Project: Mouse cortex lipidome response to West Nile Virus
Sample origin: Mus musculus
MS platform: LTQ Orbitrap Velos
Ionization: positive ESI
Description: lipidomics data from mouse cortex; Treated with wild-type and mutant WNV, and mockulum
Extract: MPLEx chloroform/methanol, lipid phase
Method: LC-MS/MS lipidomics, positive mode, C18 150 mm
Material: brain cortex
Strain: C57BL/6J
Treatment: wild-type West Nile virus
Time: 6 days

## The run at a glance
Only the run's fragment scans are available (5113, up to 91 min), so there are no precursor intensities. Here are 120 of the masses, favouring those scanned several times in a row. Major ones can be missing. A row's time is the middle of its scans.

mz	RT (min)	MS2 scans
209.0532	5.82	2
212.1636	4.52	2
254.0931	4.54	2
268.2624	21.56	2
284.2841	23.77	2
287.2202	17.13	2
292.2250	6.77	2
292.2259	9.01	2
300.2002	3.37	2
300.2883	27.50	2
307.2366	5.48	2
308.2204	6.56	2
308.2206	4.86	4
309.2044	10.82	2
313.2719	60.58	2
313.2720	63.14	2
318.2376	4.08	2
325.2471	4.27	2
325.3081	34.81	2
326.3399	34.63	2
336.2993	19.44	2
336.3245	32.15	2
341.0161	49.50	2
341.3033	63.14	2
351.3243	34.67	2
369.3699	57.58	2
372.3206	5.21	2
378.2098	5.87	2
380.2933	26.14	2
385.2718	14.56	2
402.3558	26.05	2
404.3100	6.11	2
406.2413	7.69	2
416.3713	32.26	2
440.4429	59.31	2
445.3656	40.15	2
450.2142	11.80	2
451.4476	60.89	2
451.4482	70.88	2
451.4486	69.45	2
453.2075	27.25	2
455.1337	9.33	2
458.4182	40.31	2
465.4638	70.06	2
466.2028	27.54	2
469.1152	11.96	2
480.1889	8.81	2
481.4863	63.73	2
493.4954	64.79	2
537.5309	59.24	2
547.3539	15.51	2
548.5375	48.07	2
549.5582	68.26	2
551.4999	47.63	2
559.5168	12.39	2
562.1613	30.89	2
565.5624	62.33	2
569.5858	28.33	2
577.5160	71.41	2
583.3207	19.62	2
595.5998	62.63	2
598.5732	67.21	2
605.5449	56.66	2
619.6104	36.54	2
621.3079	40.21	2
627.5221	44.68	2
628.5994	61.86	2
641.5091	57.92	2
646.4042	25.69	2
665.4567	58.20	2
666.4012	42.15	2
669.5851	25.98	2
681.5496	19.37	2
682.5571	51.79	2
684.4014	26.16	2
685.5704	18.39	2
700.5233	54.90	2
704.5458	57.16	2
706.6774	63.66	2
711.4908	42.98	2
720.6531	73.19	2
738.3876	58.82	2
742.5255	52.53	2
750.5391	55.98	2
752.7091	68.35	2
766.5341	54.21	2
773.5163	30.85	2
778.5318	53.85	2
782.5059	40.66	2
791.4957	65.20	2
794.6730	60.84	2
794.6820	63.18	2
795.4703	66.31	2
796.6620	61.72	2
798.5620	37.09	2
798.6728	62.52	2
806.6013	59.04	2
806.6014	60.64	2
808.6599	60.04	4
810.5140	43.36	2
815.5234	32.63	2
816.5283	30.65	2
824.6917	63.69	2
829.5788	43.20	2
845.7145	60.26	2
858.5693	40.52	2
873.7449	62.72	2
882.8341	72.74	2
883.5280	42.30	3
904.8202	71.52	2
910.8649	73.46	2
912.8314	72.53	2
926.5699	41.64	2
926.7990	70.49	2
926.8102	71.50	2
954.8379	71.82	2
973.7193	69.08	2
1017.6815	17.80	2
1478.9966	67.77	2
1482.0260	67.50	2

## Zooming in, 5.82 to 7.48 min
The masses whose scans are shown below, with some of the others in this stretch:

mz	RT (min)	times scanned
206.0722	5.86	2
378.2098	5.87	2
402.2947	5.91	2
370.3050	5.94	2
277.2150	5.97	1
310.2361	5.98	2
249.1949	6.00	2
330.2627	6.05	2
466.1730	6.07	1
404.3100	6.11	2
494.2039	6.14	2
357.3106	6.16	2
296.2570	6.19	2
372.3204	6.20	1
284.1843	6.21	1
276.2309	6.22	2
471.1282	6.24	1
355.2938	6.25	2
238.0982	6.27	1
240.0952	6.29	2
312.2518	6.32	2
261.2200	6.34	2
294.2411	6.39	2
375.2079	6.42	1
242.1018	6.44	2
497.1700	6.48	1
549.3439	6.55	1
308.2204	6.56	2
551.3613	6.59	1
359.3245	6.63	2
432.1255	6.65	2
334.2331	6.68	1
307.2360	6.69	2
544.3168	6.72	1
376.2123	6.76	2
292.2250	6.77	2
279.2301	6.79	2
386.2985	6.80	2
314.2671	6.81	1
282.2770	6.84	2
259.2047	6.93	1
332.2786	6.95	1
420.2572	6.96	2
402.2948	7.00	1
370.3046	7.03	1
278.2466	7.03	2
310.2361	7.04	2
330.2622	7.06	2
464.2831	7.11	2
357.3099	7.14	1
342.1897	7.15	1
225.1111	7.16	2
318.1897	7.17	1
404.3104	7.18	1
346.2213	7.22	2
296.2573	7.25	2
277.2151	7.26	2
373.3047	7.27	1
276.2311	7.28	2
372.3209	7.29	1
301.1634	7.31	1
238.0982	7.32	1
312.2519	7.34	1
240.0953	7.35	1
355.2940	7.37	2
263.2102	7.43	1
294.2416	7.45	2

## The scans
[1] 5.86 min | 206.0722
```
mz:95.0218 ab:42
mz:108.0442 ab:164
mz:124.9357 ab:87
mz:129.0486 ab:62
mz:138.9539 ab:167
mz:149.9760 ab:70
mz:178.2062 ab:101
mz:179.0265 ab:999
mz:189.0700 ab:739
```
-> Ion formula C12H13ClN+; adduct and structure open. This scan alone may not settle the call. Much of the strong signal is not assigned to this ion.

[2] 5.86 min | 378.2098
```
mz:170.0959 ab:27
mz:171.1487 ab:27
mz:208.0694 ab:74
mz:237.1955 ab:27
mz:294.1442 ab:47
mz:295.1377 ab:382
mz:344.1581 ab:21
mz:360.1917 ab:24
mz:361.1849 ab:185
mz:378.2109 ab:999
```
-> Neutral losses: NH3 to 361.1849. By mass alone: 171.1487 C9H19N2O+, 170.0959 C12H12N+. Formula candidates: C16H29N5NaO4+, score 0.17.

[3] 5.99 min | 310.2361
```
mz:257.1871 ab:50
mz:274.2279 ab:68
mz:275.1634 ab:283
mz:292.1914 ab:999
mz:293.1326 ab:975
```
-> Ion formula C18H32NO3+; adduct and structure open. This scan alone may not settle the call. Much of the strong signal is not assigned to this ion.

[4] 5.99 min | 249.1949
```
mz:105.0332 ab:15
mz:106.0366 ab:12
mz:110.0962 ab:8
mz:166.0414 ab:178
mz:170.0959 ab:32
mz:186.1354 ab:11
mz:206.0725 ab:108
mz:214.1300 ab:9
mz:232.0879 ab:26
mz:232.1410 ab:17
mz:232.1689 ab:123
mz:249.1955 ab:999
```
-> Neutral losses: NH3 to 232.1689.

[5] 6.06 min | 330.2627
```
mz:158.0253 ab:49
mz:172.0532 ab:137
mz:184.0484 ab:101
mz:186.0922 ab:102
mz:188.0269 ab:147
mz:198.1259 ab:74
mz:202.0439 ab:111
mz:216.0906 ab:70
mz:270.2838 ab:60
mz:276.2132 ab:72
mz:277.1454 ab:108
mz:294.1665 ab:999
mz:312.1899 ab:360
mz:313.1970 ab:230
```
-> Ion formula C18H36NO4+; adduct and structure open. This scan alone may not settle the call. Much of the strong signal is not assigned to this ion.

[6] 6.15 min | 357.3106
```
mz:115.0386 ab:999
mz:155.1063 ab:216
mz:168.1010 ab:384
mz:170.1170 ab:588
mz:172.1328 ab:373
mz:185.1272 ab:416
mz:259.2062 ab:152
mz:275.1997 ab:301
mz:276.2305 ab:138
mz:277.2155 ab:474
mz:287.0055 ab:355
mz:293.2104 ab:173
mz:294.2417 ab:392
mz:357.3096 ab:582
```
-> Tentative composition C20H41N2O3+. Confidence 0.72.
Peak assignments:
- 115.0386: C5H7O3+
- 155.1063: C9H15O2+
- 168.1010: C9H14NO2+
- 170.1170: C9H16NO2+
- 172.1328: C9H18NO2+
- 185.1272: C9H17N2O2+
- 276.2305: C18H30NO+
- 294.2417: C18H32NO2+
- 357.3096: precursor

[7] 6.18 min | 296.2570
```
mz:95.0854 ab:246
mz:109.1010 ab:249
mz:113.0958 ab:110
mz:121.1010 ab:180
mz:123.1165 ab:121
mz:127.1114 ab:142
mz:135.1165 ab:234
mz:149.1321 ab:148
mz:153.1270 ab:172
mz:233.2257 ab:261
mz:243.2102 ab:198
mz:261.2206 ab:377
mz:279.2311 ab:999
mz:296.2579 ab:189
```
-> Ion formula C18H34NO2+; adduct and structure open. Confidence 0.98.
Peak assignments:
- 95.0854: C7H11+
- 109.1010: C8H13+
- 113.0958: C7H13O+
- 121.1010: C9H13+
- 123.1165: C9H15+
- 127.1114: C8H15O+
- 135.1165: C10H15+
- 149.1321: C11H17+
- 153.1270: C10H17O+
- 233.2257: C17H29+ (CH5NO2 lost)
- 243.2102: C18H27+ (2 H2O + NH3 lost)
- 261.2206: C18H29O+ (H2O + NH3 lost)
- 279.2311: C18H31O2+ (NH3 lost)
- 296.2579: precursor

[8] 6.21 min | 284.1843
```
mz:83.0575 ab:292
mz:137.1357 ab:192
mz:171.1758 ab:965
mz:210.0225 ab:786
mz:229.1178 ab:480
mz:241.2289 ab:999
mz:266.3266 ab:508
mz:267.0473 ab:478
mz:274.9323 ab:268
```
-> Tentative composition C15H26NO4+.

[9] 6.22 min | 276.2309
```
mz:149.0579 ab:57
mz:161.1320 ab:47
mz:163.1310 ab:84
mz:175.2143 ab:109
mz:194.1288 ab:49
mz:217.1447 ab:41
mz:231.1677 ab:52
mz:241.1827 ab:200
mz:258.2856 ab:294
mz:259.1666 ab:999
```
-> Ion formula C18H30NO+; adduct and structure open. This scan alone may not settle the call. Much of the strong signal is not assigned to this ion.

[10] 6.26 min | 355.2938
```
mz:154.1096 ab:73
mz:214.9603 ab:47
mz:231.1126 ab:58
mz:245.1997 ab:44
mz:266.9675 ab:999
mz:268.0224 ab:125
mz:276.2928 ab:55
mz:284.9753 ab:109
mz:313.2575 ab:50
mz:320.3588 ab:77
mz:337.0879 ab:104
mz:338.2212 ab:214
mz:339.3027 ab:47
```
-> Tentative composition C20H39N2O3+. This scan alone may not settle the call.

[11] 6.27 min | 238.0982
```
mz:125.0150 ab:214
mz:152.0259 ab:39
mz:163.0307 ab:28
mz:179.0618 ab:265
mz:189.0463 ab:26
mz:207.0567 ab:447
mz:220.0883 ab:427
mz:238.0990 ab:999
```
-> Level 2: Ketamine | C13H16ClNO | [M+H]+ | CNC1(c2ccccc2Cl)CCCCC1=O Regioisomers cannot be ruled out by MS2.
Peak assignments:
- 125.0150: C7H6Cl+ chlorobenzyl
- 152.0259: C8H7ClN+ (C5H10O lost)
- 163.0307: C10H8Cl+ (C3H9NO lost)
- 179.0618: C11H12Cl+ (C2H5NO lost)
- 189.0463: C12H10Cl+
- 207.0567: C12H12ClO+ (CH5N lost)
- 220.0883: C13H15ClN+ (H2O lost)
- 238.0990: precursor

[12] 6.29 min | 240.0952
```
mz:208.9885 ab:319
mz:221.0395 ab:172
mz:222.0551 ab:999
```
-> Tentative composition C13H17ClNO+. What was isolated is the M+2 isotope of that ion.

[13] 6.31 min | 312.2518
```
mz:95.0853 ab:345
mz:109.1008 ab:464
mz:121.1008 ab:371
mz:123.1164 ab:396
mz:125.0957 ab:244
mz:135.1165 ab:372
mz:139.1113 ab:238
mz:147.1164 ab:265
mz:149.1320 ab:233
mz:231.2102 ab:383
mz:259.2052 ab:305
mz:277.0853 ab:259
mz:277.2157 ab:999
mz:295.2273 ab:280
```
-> Ion formula C18H34NO3+; adduct and structure open. Confidence 1.00.
Peak assignments:
- 95.0853: C7H11+
- 109.1008: C8H13+
- 121.1008: C9H13+
- 123.1164: C9H15+
- 125.0957: C8H13O+
- 135.1165: C10H15+
- 139.1113: C9H15O+
- 147.1164: C11H15+
- 149.1320: C11H17+
- 231.2102: C17H27+
- 259.2052: C18H27O+ (2 H2O + NH3 lost)
- 277.2157: C18H29O2+ (H2O + NH3 lost)
- 295.2273: C18H31O3+ (NH3 lost)

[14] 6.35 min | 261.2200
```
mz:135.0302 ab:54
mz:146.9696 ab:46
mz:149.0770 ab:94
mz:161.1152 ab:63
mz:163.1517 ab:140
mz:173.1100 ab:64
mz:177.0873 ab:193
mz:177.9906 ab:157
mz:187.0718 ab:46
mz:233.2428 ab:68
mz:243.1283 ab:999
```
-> Ion formula C18H29O+; adduct and structure open. This scan alone may not settle the call. Much of the strong signal is not assigned to this ion.

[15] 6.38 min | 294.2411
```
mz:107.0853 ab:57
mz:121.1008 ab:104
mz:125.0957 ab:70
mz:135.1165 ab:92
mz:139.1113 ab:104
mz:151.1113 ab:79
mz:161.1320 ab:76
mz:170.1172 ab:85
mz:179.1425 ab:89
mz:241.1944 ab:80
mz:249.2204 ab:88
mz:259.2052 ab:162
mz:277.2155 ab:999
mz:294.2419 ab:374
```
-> Ion formula C18H32NO2+; adduct and structure open. Confidence 1.00.
Peak assignments:
- 107.0853: C8H11+
- 121.1008: C9H13+
- 125.0957: C8H13O+
- 135.1165: C10H15+
- 139.1113: C9H15O+
- 151.1113: C10H15O+
- 161.1320: C12H17+
- 170.1172: C9H16NO2+
- 179.1425: C12H19O+
- 241.1944: C18H25+ (2 H2O + NH3 lost)
- 249.2204: C17H29O+ (CH3NO lost)
- 259.2052: C18H27O+ (H2O + NH3 lost)
- 277.2155: C18H29O2+ (NH3 lost)
- 294.2419: precursor

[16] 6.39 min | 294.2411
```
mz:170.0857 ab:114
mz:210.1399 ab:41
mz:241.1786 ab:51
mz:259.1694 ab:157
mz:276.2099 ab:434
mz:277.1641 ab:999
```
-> Tentative composition C18H32NO2+. This scan alone may not settle the call. Much of the strong signal is not assigned to this ion.

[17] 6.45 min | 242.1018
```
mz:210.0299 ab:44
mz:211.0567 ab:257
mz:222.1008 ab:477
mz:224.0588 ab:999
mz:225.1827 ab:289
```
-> Tentative composition C11H16NO5+. This scan alone may not settle the call. Much of the strong signal is not assigned to this ion.

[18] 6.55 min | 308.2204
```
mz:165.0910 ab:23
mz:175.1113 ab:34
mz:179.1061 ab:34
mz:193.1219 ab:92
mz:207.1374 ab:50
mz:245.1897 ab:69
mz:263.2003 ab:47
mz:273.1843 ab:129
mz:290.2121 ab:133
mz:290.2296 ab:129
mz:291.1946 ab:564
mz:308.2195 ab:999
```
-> Ion formula C18H30NO3+; adduct and structure open. Confidence 0.98.
Peak assignments:
- 165.0910: C10H13O2+
- 175.1113: C12H15O+
- 179.1061: C11H15O2+
- 193.1219: C12H17O2+
- 207.1374: C13H19O2+
- 245.1897: C17H25O+ (CH5NO2 lost)
- 263.2003: C17H27O2+ (CH3NO lost)
- 273.1843: C18H25O2+ (H2O + NH3 lost)
- 290.2121: C18H28NO2+ (H2O lost)
- 291.1946: C18H27O3+ (NH3 lost)
- 308.2195: precursor

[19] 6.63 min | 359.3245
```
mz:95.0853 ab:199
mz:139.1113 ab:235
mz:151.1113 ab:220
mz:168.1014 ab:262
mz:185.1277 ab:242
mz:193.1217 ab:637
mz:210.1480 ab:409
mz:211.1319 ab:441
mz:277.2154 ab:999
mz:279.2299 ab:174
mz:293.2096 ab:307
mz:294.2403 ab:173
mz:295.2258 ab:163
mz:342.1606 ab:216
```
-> By mass alone: 151.1113 C10H15O+, 139.1113 C9H15O+, 95.0853 C7H11+.

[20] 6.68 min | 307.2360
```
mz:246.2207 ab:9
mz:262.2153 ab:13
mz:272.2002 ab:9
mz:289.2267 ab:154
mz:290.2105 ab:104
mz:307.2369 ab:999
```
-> Ion C18H31N2O2+, likely [M+H]+ of C18H30N2O2; structure open. Confidence 0.72.
Peak assignments:
- 246.2207: C17H28N+ (CH3NO2 lost)
- 262.2153: C17H28NO+ (CH3NO lost)
- 272.2002: C18H26NO+ (H2O + NH3 lost)
- 289.2267: C18H29N2O+ (H2O lost)
- 290.2105: C18H28NO2+ (NH3 lost)
- 307.2369: precursor

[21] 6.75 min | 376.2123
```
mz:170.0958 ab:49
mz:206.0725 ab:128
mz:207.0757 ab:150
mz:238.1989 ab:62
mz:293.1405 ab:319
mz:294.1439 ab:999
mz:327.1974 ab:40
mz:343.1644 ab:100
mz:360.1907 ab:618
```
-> Tentative composition C21H31ClN3O+. This scan alone may not settle the call. Much of the strong signal is not assigned to this ion.

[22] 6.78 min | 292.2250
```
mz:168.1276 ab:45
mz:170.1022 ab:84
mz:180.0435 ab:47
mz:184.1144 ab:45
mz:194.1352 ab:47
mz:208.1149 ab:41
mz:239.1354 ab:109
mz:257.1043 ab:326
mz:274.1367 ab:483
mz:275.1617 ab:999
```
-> Tentative composition C18H30NO2+. Much of the strong signal is not assigned to this ion.

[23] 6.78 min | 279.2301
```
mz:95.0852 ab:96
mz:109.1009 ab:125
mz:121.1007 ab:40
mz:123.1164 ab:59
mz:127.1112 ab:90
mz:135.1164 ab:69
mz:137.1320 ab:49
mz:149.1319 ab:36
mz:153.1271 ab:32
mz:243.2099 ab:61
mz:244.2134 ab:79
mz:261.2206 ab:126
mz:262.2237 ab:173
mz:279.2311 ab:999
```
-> Ion formula C18H31O2+; adduct and structure open. Confidence 1.00. Class: Fatty Acyls.
Peak assignments:
- 95.0852: C7H11+
- 109.1009: C8H13+
- 121.1007: C9H13+
- 123.1164: C9H15+
- 127.1112: C8H15O+
- 135.1164: C10H15+
- 137.1320: C10H17+
- 149.1319: C11H17+
- 153.1271: C10H17O+
- 243.2099: C18H27+ (2 H2O lost)
- 261.2206: C18H29O+ (H2O lost)
- 279.2311: precursor

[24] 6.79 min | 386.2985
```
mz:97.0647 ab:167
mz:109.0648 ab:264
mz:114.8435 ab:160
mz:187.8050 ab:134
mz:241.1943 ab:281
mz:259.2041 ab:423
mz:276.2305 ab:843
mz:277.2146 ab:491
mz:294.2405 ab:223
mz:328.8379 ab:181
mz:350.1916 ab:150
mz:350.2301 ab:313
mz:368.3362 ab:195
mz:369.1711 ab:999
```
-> By mass alone: 109.0648 C7H9O+, 97.0647 C6H9O+.

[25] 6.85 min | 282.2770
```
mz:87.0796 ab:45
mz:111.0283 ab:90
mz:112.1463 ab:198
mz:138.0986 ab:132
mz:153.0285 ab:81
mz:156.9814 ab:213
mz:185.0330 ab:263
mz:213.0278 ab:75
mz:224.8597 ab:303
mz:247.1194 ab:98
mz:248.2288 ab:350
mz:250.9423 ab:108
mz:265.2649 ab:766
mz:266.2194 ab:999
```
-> Tentative composition C18H36NO+. This scan alone may not settle the call. Much of the strong signal is not assigned to this ion.

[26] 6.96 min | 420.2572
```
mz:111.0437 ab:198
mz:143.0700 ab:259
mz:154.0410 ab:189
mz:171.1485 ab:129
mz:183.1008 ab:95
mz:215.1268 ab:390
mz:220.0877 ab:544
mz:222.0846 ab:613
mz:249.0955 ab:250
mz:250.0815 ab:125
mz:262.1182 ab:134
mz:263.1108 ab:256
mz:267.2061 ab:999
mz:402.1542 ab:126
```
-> By mass alone: 143.0700 C7H11O3+, 111.0437 C6H7O2+.

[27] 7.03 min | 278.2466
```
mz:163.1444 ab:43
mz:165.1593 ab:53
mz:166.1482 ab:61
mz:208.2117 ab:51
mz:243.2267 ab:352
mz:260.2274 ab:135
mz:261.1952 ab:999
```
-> Ion formula C18H32NO+; adduct and structure open. Another ion of the same compound would help confirm this. Much of the strong signal is not assigned to this ion.

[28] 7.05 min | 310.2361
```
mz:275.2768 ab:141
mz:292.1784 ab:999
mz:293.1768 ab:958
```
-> Ion formula C18H32NO3+; adduct and structure open. This scan alone may not settle the call. Much of the strong signal is not assigned to this ion.

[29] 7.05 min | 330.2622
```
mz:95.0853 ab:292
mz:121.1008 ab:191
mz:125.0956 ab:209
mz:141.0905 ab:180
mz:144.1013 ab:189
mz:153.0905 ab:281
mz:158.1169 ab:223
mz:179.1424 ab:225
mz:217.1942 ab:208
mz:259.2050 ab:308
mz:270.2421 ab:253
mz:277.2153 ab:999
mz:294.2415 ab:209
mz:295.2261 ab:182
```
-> Ion formula C18H36NO4+; adduct and structure open. Confidence 0.99.
Peak assignments:
- 95.0853: C7H11+
- 121.1008: C9H13+
- 125.0956: C8H13O+
- 141.0905: C8H13O2+
- 153.0905: C9H13O2+
- 158.1169: C8H16NO2+
- 179.1424: C12H19O+
- 217.1942: C16H25+
- 259.2050: C18H27O+
- 270.2421: C16H32NO2+ (C2H4O2 lost)
- 277.2153: C18H29O2+ (2 H2O + NH3 lost)
- 294.2415: C18H32NO2+ (2 H2O lost)
- 295.2261: C18H31O3+ (H2O + NH3 lost)

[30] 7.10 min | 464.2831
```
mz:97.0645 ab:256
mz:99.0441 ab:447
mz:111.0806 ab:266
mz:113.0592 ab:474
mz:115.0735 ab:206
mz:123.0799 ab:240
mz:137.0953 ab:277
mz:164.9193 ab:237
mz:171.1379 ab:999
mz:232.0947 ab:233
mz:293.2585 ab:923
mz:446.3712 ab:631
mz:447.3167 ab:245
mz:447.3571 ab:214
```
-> By mass alone: 171.1379 C10H19O2+, 111.0806 C7H11O+, 99.0441 C5H7O2+, 97.0645 C6H9O+.

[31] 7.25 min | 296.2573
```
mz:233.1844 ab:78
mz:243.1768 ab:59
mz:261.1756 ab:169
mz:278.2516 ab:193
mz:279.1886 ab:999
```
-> Tentative composition C18H34NO2+. Another ion of the same compound would help confirm this. Much of the strong signal is not assigned to this ion.

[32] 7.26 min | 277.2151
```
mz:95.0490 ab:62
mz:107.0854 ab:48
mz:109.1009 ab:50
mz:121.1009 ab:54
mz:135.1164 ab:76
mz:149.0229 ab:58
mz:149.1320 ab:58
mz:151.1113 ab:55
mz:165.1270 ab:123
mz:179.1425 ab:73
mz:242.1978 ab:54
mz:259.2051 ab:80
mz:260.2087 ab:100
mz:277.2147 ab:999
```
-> Ion formula C18H29O2+; adduct and structure open. Confidence 1.00.
Peak assignments:
- 95.0490: C6H7O+
- 107.0854: C8H11+
- 109.1009: C8H13+
- 121.1009: C9H13+
- 135.1164: C10H15+
- 149.1320: C11H17+
- 151.1113: C10H15O+
- 165.1270: C11H17O+
- 179.1425: C12H19O+ (C6H10O lost)
- 259.2051: C18H27O+ (H2O lost)
- 277.2147: precursor

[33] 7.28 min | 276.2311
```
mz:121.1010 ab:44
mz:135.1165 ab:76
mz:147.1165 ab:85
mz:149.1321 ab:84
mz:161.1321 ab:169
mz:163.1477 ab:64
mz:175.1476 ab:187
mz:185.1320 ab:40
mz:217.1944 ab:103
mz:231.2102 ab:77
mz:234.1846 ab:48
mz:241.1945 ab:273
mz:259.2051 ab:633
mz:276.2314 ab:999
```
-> Ion formula C18H30NO+; adduct and structure open. Confidence 0.98.
Peak assignments:
- 121.1010: C9H13+
- 135.1165: C10H15+
- 147.1165: C11H15+
- 149.1321: C11H17+
- 161.1321: C12H17+
- 163.1477: C12H19+
- 175.1476: C13H19+
- 217.1944: C16H25+ (C2H5NO lost)
- 231.2102: C17H27+ (CH3NO lost)
- 234.1846: C15H24NO+ (C3H6 lost)
- 241.1945: C18H25+ (H2O + NH3 lost)
- 259.2051: C18H27O+ (NH3 lost)
- 276.2314: precursor

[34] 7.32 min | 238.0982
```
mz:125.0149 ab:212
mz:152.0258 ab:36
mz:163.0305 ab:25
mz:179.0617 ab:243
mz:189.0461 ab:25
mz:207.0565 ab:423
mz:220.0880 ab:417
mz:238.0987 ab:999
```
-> Level 2: Ketamine | C13H16ClNO | [M+H]+ | CNC1(c2ccccc2Cl)CCCCC1=O Isomers are not excluded. (Benzenoids / Benzene and substituted derivatives).
Peak assignments:
- 125.0149: C7H6Cl+ chlorobenzyl
- 152.0258: C8H7ClN+ (C5H10O lost)
- 163.0305: C10H8Cl+ (C3H9NO lost)
- 179.0617: C11H12Cl+ (C2H5NO lost)
- 189.0461: C12H10Cl+
- 207.0565: C12H12ClO+ (CH5N lost)
- 220.0880: C13H15ClN+ (H2O lost)
- 238.0987: precursor

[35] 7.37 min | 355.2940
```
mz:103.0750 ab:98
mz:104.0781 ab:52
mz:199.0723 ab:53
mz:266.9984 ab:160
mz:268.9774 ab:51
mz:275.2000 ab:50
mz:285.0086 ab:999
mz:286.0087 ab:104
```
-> Likely siloxane background ion. Confidence 0.95.

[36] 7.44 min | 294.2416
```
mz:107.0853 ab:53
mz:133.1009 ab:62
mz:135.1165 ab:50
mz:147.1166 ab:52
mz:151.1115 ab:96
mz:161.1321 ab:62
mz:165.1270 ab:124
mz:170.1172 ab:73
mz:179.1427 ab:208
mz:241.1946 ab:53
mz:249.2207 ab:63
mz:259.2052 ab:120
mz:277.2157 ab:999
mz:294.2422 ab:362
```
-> Ion formula C18H32NO2+; adduct and structure open. Confidence 1.00.
Peak assignments:
- 107.0853: C8H11+
- 133.1009: C10H13+
- 135.1165: C10H15+
- 147.1166: C11H15+
- 151.1115: C10H15O+
- 161.1321: C12H17+
- 165.1270: C11H17O+
- 170.1172: C9H16NO2+
- 179.1427: C12H19O+
- 241.1946: C18H25+ (2 H2O + NH3 lost)
- 249.2207: C17H29O+ (CH3NO lost)
- 259.2052: C18H27O+ (H2O + NH3 lost)
- 277.2157: C18H29O2+ (NH3 lost)
- 294.2422: precursor

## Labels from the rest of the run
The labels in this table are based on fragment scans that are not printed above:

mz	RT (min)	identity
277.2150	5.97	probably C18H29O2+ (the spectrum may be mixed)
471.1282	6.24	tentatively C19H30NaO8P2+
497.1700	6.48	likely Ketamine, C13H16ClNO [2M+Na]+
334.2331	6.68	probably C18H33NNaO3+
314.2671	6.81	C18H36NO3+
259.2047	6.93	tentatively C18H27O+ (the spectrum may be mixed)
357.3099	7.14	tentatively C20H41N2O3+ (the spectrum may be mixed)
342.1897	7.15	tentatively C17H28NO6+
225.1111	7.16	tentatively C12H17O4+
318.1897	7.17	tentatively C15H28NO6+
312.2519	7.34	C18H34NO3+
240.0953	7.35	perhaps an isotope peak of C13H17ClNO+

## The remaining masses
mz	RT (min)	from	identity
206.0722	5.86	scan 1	probably C12H13ClN+ (the spectrum may be mixed)
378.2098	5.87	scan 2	unlabelled
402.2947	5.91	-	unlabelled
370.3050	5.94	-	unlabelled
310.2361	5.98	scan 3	probably C18H32NO3+ (the spectrum may be mixed)
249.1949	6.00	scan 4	unlabelled
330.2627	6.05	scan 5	probably C18H36NO4+ (the spectrum may be mixed)
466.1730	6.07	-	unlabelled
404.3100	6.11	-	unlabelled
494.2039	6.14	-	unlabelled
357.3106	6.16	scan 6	tentatively C20H41N2O3+
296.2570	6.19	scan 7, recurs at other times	C18H34NO2+ (perhaps background, or a peak's tail)
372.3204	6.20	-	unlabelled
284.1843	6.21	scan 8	tentatively C15H26NO4+
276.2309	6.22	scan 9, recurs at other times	probably C18H30NO+ (the spectrum may be mixed) (perhaps background, or a peak's tail)
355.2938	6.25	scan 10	tentatively C20H39N2O3+
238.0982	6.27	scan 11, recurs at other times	putatively Ketamine, C13H16ClNO [M+H]+ (perhaps background, or a peak's tail)
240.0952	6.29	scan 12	perhaps an isotope peak of C13H17ClNO+
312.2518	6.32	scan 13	C18H34NO3+
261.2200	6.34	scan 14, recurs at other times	probably C18H29O+ (the spectrum may be mixed) (perhaps background, or a peak's tail)
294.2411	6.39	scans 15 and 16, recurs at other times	C18H32NO2+ (perhaps background, or a peak's tail)
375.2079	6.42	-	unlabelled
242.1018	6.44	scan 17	tentatively C11H16NO5+ (the spectrum may be mixed)
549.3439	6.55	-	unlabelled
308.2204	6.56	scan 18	C18H30NO3+
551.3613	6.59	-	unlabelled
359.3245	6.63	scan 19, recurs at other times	unlabelled (perhaps background, or a peak's tail)
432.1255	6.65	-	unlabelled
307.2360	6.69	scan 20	probably C18H30N2O2 [M+H]+
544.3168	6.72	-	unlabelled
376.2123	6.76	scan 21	tentatively C21H31ClN3O+ (the spectrum may be mixed)
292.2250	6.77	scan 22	tentatively C18H30NO2+ (the spectrum may be mixed)
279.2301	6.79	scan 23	C18H31O2+
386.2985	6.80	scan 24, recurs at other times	unlabelled (perhaps background, or a peak's tail)
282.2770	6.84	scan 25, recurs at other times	tentatively C18H36NO+ (the spectrum may be mixed) (perhaps background, or a peak's tail)
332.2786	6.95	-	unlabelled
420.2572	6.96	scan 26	unlabelled
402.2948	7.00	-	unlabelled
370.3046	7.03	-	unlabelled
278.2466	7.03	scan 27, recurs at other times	probably C18H32NO+ (the spectrum may be mixed) (perhaps background, or a peak's tail)
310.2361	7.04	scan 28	probably C18H32NO3+ (the spectrum may be mixed)
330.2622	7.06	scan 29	C18H36NO4+
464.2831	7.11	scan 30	unlabelled
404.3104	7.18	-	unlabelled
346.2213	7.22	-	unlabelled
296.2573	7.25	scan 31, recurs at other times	tentatively C18H34NO2+ (the spectrum may be mixed) (perhaps background, or a peak's tail)
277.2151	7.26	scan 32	C18H29O2+
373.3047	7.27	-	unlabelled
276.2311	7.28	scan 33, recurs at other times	C18H30NO+ (perhaps background, or a peak's tail)
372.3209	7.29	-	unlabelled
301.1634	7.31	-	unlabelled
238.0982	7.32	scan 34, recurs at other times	putatively Ketamine, C13H16ClNO [M+H]+ (perhaps background, or a peak's tail)
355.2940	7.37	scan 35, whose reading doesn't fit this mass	unlabelled
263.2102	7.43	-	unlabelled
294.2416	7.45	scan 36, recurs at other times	C18H32NO2+ (perhaps background, or a peak's tail)